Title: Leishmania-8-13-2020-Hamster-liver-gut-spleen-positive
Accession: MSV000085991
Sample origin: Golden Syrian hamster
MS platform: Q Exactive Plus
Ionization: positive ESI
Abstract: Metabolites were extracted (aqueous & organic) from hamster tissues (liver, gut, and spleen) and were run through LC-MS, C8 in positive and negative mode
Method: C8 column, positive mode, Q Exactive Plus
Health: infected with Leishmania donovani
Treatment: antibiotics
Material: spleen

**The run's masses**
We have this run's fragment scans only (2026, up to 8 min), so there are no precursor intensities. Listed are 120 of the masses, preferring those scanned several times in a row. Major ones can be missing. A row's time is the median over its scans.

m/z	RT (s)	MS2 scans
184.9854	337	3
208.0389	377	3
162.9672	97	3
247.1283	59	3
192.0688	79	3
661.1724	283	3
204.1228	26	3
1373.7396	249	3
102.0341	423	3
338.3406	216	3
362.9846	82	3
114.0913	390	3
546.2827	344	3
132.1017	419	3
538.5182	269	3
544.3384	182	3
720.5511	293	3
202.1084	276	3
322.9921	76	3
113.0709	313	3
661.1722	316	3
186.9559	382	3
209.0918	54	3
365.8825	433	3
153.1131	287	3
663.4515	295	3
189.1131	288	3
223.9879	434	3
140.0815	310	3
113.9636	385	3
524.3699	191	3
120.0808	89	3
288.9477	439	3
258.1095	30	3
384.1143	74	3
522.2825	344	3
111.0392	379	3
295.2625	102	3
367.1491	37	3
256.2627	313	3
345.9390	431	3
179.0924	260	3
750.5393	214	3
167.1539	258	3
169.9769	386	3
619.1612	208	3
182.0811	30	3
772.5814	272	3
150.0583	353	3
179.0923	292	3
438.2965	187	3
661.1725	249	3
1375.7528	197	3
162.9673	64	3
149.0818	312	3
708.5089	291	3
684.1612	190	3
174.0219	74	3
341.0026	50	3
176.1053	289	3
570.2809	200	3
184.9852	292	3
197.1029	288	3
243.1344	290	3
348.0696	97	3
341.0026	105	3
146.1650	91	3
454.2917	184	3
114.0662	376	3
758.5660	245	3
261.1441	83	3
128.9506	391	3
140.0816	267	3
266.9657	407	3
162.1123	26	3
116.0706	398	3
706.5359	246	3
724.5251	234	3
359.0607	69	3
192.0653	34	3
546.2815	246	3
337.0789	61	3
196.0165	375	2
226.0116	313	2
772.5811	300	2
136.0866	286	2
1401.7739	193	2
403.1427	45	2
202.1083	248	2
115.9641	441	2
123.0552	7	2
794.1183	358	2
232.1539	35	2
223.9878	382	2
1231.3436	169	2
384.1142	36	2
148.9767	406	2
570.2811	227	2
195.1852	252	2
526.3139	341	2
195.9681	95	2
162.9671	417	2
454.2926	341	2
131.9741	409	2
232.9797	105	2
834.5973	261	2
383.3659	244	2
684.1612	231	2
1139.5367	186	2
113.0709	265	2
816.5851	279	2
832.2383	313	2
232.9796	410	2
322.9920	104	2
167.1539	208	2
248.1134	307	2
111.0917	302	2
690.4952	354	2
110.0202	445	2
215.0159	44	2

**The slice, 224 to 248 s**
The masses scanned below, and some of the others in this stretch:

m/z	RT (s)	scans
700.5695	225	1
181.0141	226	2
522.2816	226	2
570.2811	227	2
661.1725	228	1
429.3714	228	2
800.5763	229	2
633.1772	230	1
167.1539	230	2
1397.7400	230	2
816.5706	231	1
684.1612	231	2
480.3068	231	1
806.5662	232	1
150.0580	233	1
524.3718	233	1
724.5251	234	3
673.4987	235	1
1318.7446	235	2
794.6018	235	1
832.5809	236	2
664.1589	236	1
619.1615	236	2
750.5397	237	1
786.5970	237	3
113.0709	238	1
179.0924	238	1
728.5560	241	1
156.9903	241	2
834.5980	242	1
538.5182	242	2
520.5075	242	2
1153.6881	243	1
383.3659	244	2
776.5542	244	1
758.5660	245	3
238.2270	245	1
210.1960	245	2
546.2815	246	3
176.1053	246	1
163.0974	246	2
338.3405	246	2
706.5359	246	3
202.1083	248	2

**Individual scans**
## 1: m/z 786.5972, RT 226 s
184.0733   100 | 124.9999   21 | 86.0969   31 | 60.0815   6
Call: Lipid: PC 36:2 (C44H84NO8P, [M+H]+).
Peak assignments:
- 60.0815 = C3H10N+
- 86.0969 = C5H12N+
- 124.9999 = C2H6O4P+
- 184.0733 = C5H15NO4P+

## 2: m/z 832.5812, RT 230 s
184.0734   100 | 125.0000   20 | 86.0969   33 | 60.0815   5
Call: Lipid PC 40:7 (C48H82NO8P, [M+H]+); chains and positions are not fixed.
Peak assignments:
- 60.0815 = C3H10N+
- 86.0969 = C5H12N+
- 125.0000 = C2H6O4P+
- 184.0734 = C5H15NO4P+

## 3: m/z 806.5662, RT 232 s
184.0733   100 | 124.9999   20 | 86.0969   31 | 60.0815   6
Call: Lipid: PC 38:6 (C46H80NO8P, [M+H]+).
Peak assignments:
- 60.0815 = C3H10N+
- 86.0969 = C5H12N+
- 124.9999 = C2H6O4P+
- 184.0733 = C5H15NO4P+

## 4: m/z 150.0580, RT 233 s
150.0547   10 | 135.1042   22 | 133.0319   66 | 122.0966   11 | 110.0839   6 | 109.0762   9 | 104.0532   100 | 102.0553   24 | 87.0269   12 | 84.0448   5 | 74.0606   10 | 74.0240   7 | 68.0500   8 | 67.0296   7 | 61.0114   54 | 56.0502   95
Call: C5H11NO2S, seen as [M+H]+. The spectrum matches Methionine, NC(CCSC)C(=O)O (MSI level 2).
Peak assignments:
- 56.0502 = C3H6N+ loss of C2H6O2S
- 61.0114 = C2H5S+ loss of C3H7NO2
- 74.0240 = C2H4NO2+ loss of C3H8S
- 74.0606 = C3H8NO+ loss of C2H4OS
- 84.0448 = C4H6NO+
- 87.0269 = C4H7S+ loss of CH5NO2
- 102.0553 = C4H8NO2+ loss of CH4S
- 104.0532 = C4H10NS+ loss of CH2O2
- 133.0319 = C5H9O2S+ loss of NH3

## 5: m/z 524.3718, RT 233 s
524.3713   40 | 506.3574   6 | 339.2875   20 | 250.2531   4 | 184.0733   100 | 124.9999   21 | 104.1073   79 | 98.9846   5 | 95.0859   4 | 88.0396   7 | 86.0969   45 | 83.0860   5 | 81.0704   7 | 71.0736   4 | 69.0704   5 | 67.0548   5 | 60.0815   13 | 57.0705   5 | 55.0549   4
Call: LPC 18:0, C26H54NO7P, [M+H]+; lysophosphatidylcholine by its class-specific fragments.
Peak assignments:
- 55.0549 = C4H7+
- 57.0705 = C4H9+
- 60.0815 = C3H10N+
- 67.0548 = C5H7+
- 69.0704 = C5H9+
- 81.0704 = C6H9+
- 83.0860 = C6H11+
- 86.0969 = C5H12N+
- 88.0396 = C3H6NO2+
- 95.0859 = C7H11+
- 98.9846 = H4O4P+
- 104.1073 = C5H14NO+
- 124.9999 = C2H6O4P+
- 184.0733 = C5H15NO4P+
- 250.2531 = C17H32N+
- 524.3713 = precursor

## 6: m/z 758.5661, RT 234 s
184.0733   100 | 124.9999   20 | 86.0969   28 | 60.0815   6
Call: phosphatidylcholine; PC 34:2; C42H80NO8P; [M+H]+.
Peak assignments:
- 60.0815 = C3H10N+
- 86.0969 = C5H12N+
- 124.9999 = C2H6O4P+
- 184.0733 = C5H15NO4P+

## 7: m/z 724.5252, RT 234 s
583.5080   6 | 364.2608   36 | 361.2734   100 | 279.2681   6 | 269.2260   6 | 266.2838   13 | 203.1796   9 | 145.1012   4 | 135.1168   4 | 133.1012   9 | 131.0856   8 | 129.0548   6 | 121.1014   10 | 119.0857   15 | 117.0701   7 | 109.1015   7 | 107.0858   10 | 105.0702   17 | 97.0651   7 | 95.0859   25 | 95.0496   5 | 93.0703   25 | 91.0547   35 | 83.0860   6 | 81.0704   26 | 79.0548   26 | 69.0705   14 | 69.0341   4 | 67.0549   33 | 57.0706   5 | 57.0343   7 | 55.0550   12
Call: Lipid PE O-36:5 (C41H74NO7P, [M+H]+); chains and positions are not fixed.
Peak assignments:
- 55.0550 = C4H7+
- 57.0343 = C3H5O+
- 57.0706 = C4H9+
- 67.0549 = C5H7+
- 69.0341 = C4H5O+
- 69.0705 = C5H9+
- 79.0548 = C6H7+
- 81.0704 = C6H9+
- 83.0860 = C6H11+
- 91.0547 = C7H7+
- 93.0703 = C7H9+
- 95.0496 = C6H7O+
- 95.0859 = C7H11+
- 97.0651 = C6H9O+
- 105.0702 = C8H9+
- 107.0858 = C8H11+
- 109.1015 = C8H13+
- 117.0701 = C9H9+
- 119.0857 = C9H11+
- 121.1014 = C9H13+
- 129.0548 = C6H9O3+
- 131.0856 = C10H11+
- 133.1012 = C10H13+
- 135.1168 = C10H15+
- 145.1012 = C11H13+
- 203.1796 = C15H23+
- 266.2838 = C18H36N+
- 269.2260 = C20H29+
- 279.2681 = C19H35O+
- 361.2734 = C23H37O3+
- 364.2608 = C18H39NO4P+
- 583.5080 = C39H67O3+

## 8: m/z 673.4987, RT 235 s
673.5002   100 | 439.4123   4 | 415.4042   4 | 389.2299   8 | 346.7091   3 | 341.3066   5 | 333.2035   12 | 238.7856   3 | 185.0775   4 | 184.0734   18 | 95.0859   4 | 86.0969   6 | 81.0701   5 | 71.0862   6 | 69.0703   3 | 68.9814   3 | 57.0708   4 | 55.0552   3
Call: Fragments with one fitting formula: 95.0859 C7H11+, 86.0969 C5H12N+, 81.0701 C6H9+, 71.0862 C5H11+, 69.0703 C5H9+, 57.0708 C4H9+, 55.0552 C4H7+.

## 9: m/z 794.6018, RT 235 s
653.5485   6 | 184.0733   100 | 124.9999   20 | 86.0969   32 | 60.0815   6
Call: ether phosphatidylcholine; PC O-38:5; C46H84NO7P; [M+H]+.
Peak assignments:
- 60.0815 = C3H10N+
- 86.0969 = C5H12N+
- 124.9999 = C2H6O4P+
- 184.0733 = C5H15NO4P+

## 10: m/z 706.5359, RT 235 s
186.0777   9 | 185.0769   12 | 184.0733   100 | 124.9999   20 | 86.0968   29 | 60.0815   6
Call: [M+H]+ of PC 30:0, C38H76NO8P (rule-based lipid annotation).
Peak assignments:
- 60.0815 = C3H10N+
- 86.0968 = C5H12N+
- 124.9999 = C2H6O4P+
- 184.0733 = C5H15NO4P+

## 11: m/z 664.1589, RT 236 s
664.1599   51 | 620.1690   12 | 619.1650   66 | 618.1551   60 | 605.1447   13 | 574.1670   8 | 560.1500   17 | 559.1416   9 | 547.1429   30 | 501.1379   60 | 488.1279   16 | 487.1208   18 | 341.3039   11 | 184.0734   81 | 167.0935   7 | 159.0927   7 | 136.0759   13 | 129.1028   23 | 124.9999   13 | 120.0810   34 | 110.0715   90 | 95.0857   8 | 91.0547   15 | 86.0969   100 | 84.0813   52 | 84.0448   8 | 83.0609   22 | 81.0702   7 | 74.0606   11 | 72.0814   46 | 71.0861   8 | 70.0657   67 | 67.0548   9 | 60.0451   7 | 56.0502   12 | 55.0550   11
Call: Ranked ion formulas (unconfirmed): C21H35N3O19P+, score 0.72; C28H30N3O16+, score 0.27. The first would be C21H34N3O19P as [M+H]+. If C21H35N3O19P+: fragment formulas: 618.1551 C20H33N3O17P+, 574.1670 C19H33N3O15P+, 547.1429 C19H32O16P+, 184.0734 C5H15NO4P+, 159.0927 C10H11N2+, 136.0759 C8H10NO+, 129.1028 C6H13N2O+, 124.9999 C2H6O4P+, 120.0810 C8H10N+, 110.0715 C5H8N3+, 95.0857 C7H11+, 91.0547 C7H7+, 86.0969 C5H12N+, 84.0813 C5H10N+, 84.0448 C4H6NO+, 83.0609 C4H7N2+, 81.0702 C6H9+, 74.0606 C3H8NO+, 72.0814 C4H10N+, 71.0861 C5H11+, 70.0657 C4H8N+, 67.0548 C5H7+, 60.0451 C2H6NO+, 56.0502 C3H6N+, 55.0550 C4H7+. Precursor loses CH2O2 to 618.1551, C6H8O6 to 488.1279.

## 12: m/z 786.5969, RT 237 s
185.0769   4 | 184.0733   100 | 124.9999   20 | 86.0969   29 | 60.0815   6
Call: Level 3: PC 36:2 | C44H84NO8P | [M+H]+.
Peak assignments:
- 60.0815 = C3H10N+
- 86.0969 = C5H12N+
- 124.9999 = C2H6O4P+
- 184.0733 = C5H15NO4P+

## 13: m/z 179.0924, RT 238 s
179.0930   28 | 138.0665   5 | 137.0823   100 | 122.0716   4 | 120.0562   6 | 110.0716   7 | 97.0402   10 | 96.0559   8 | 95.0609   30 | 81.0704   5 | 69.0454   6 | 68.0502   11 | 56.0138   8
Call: Composition C8H11N4O+; not identified further. Class: Azoles.
Peak assignments:
- 56.0138 = C2H2NO+
- 68.0502 = C4H6N+
- 69.0454 = C3H5N2+
- 81.0704 = C6H9+ loss of C2H2N4O
- 95.0609 = C5H7N2+ loss of C3H4N2O
- 96.0559 = C4H6N3+ loss of C4H5NO
- 97.0402 = C4H5N2O+ loss of C4H6N2
- 110.0716 = C5H8N3+ loss of C3H3NO
- 120.0562 = C6H6N3+ loss of C2H5NO
- 122.0716 = C6H8N3+ loss of C2H3NO
- 137.0823 = C6H9N4+ loss of C2H2O
- 138.0665 = C6H8N3O+ loss of C2H3N
- 179.0930 = precursor

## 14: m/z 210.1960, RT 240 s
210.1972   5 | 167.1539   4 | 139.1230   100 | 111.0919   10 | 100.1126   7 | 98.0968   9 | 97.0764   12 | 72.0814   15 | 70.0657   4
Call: Composition C12H24N3+; not identified further.
Peak assignments:
- 70.0657 = C4H8N+
- 72.0814 = C4H10N+
- 97.0764 = C5H9N2+
- 98.0968 = C6H12N+
- 100.1126 = C6H14N+
- 111.0919 = C6H11N2+ loss of C6H13N
- 139.1230 = C8H15N2+ loss of C4H9N
- 167.1539 = C10H19N2+ loss of C2H5N
- 210.1972 = precursor

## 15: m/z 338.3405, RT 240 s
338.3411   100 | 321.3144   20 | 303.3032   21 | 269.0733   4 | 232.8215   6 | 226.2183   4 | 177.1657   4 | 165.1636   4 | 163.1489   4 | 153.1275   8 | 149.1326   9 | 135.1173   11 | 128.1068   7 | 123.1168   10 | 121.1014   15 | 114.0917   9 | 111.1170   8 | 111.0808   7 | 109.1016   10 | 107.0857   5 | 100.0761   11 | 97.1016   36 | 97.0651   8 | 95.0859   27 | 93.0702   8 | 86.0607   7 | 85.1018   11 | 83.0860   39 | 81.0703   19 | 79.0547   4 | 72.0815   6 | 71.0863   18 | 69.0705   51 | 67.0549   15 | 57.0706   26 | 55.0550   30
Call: Ion C22H44NO+, likely [M+H]+ of C22H43NO; structure open.
Peak assignments:
- 55.0550 = C4H7+
- 57.0706 = C4H9+
- 67.0549 = C5H7+
- 69.0705 = C5H9+
- 71.0863 = C5H11+
- 72.0815 = C4H10N+
- 79.0547 = C6H7+
- 81.0703 = C6H9+
- 83.0860 = C6H11+
- 85.1018 = C6H13+
- 86.0607 = C4H8NO+
- 93.0702 = C7H9+
- 95.0859 = C7H11+
- 97.0651 = C6H9O+
- 97.1016 = C7H13+
- 100.0761 = C5H10NO+
- 107.0857 = C8H11+
- 109.1016 = C8H13+
- 111.0808 = C7H11O+
- 111.1170 = C8H15+
- 114.0917 = C6H12NO+
- 121.1014 = C9H13+
- 123.1168 = C9H15+
- 128.1068 = C7H14NO+
- 135.1173 = C10H15+
- 149.1326 = C11H17+
- 153.1275 = C10H17O+
- 163.1489 = C12H19+
- 165.1636 = C12H21+
- 226.2183 = C14H28NO+
- 321.3144 = C22H41O+ loss of NH3
- 338.3411 = precursor

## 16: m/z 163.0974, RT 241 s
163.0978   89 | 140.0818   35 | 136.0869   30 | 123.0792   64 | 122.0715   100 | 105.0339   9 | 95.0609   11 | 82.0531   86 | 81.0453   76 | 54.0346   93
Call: Composition C8H11N4+; not identified further.
Peak assignments:
- 54.0346 = C3H4N+
- 81.0453 = C4H5N2+ loss of C4H6N2
- 95.0609 = C5H7N2+ loss of C3H4N2
- 122.0715 = C6H8N3+ loss of C2H3N
- 123.0792 = C6H9N3+•
- 136.0869 = C7H10N3+ loss of HCN
- 163.0978 = precursor

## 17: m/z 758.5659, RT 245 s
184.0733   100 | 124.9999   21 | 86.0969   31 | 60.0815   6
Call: PC 34:2, C42H80NO8P, [M+H]+; phosphatidylcholine by its class-specific fragments.
Peak assignments:
- 60.0815 = C3H10N+
- 86.0969 = C5H12N+
- 124.9999 = C2H6O4P+
- 184.0733 = C5H15NO4P+

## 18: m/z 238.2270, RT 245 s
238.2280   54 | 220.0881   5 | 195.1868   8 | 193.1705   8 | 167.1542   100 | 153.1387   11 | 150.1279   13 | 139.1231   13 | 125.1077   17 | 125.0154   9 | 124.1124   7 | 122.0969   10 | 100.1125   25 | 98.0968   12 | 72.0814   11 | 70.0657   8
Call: Composition C14H28N3+; not identified further.
Peak assignments:
- 70.0657 = C4H8N+
- 72.0814 = C4H10N+
- 98.0968 = C6H12N+
- 100.1125 = C6H14N+
- 122.0969 = C8H12N+
- 124.1124 = C8H14N+
- 125.1077 = C7H13N2+
- 139.1231 = C8H15N2+ loss of C6H13N
- 150.1279 = C10H16N+ loss of C4H12N2
- 153.1387 = C9H17N2+ loss of C5H11N
- 167.1542 = C10H19N2+ loss of C4H9N
- 193.1705 = C12H21N2+ loss of C2H7N
- 195.1868 = C12H23N2+ loss of C2H5N
- 238.2280 = precursor

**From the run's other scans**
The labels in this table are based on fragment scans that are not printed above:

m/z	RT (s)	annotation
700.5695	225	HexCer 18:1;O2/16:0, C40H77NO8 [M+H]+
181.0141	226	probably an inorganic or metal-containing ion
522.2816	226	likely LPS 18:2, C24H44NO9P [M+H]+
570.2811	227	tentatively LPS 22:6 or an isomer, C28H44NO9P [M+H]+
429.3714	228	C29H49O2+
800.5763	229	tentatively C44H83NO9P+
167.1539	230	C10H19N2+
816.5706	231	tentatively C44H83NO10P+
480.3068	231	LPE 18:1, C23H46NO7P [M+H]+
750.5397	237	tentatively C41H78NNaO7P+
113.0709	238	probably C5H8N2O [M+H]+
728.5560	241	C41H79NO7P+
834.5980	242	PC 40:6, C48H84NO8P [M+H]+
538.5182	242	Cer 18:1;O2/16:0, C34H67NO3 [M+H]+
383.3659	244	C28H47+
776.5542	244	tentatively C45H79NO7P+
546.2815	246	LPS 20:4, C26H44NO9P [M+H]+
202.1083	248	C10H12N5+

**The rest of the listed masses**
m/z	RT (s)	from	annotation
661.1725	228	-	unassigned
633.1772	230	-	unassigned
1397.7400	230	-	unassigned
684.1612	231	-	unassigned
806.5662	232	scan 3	PC 38:6, C46H80NO8P [M+H]+
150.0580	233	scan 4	putatively Methionine, C5H11NO2S [M+H]+
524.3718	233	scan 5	LPC 18:0, C26H54NO7P [M+H]+
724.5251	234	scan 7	PE O-36:5, C41H74NO7P [M+H]+
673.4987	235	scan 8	unassigned
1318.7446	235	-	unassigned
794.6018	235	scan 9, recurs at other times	PC O-38:5, C46H84NO7P [M+H]+ (perhaps background, or a peak's tail)
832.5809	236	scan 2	PC 40:7, C48H82NO8P [M+H]+
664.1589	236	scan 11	unassigned
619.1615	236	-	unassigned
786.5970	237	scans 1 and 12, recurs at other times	PC 36:2, C44H84NO8P [M+H]+ (perhaps background, or a peak's tail)
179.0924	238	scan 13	C8H11N4O+
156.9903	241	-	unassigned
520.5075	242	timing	probably [M+H-H2O]+ of the molecule that gives 538.5182 (Cer 18:1;O2/16:0)
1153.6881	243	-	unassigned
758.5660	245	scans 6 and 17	PC 34:2, C42H80NO8P [M+H]+
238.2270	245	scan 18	C14H28N3+
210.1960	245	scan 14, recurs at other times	C12H24N3+ (perhaps background, or a peak's tail)
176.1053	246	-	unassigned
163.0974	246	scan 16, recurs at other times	C8H11N4+ (perhaps background, or a peak's tail)
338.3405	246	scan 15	probably C22H43NO [M+H]+
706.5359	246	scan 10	PC 30:0, C38H76NO8P [M+H]+

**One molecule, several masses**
- At 242 s, 2 masses probably come from one molecule, Cer 18:1;O2/16:0 (C34H67NO3): 538.5182 [M+H]+ and 520.5075 [M+H-H2O]+.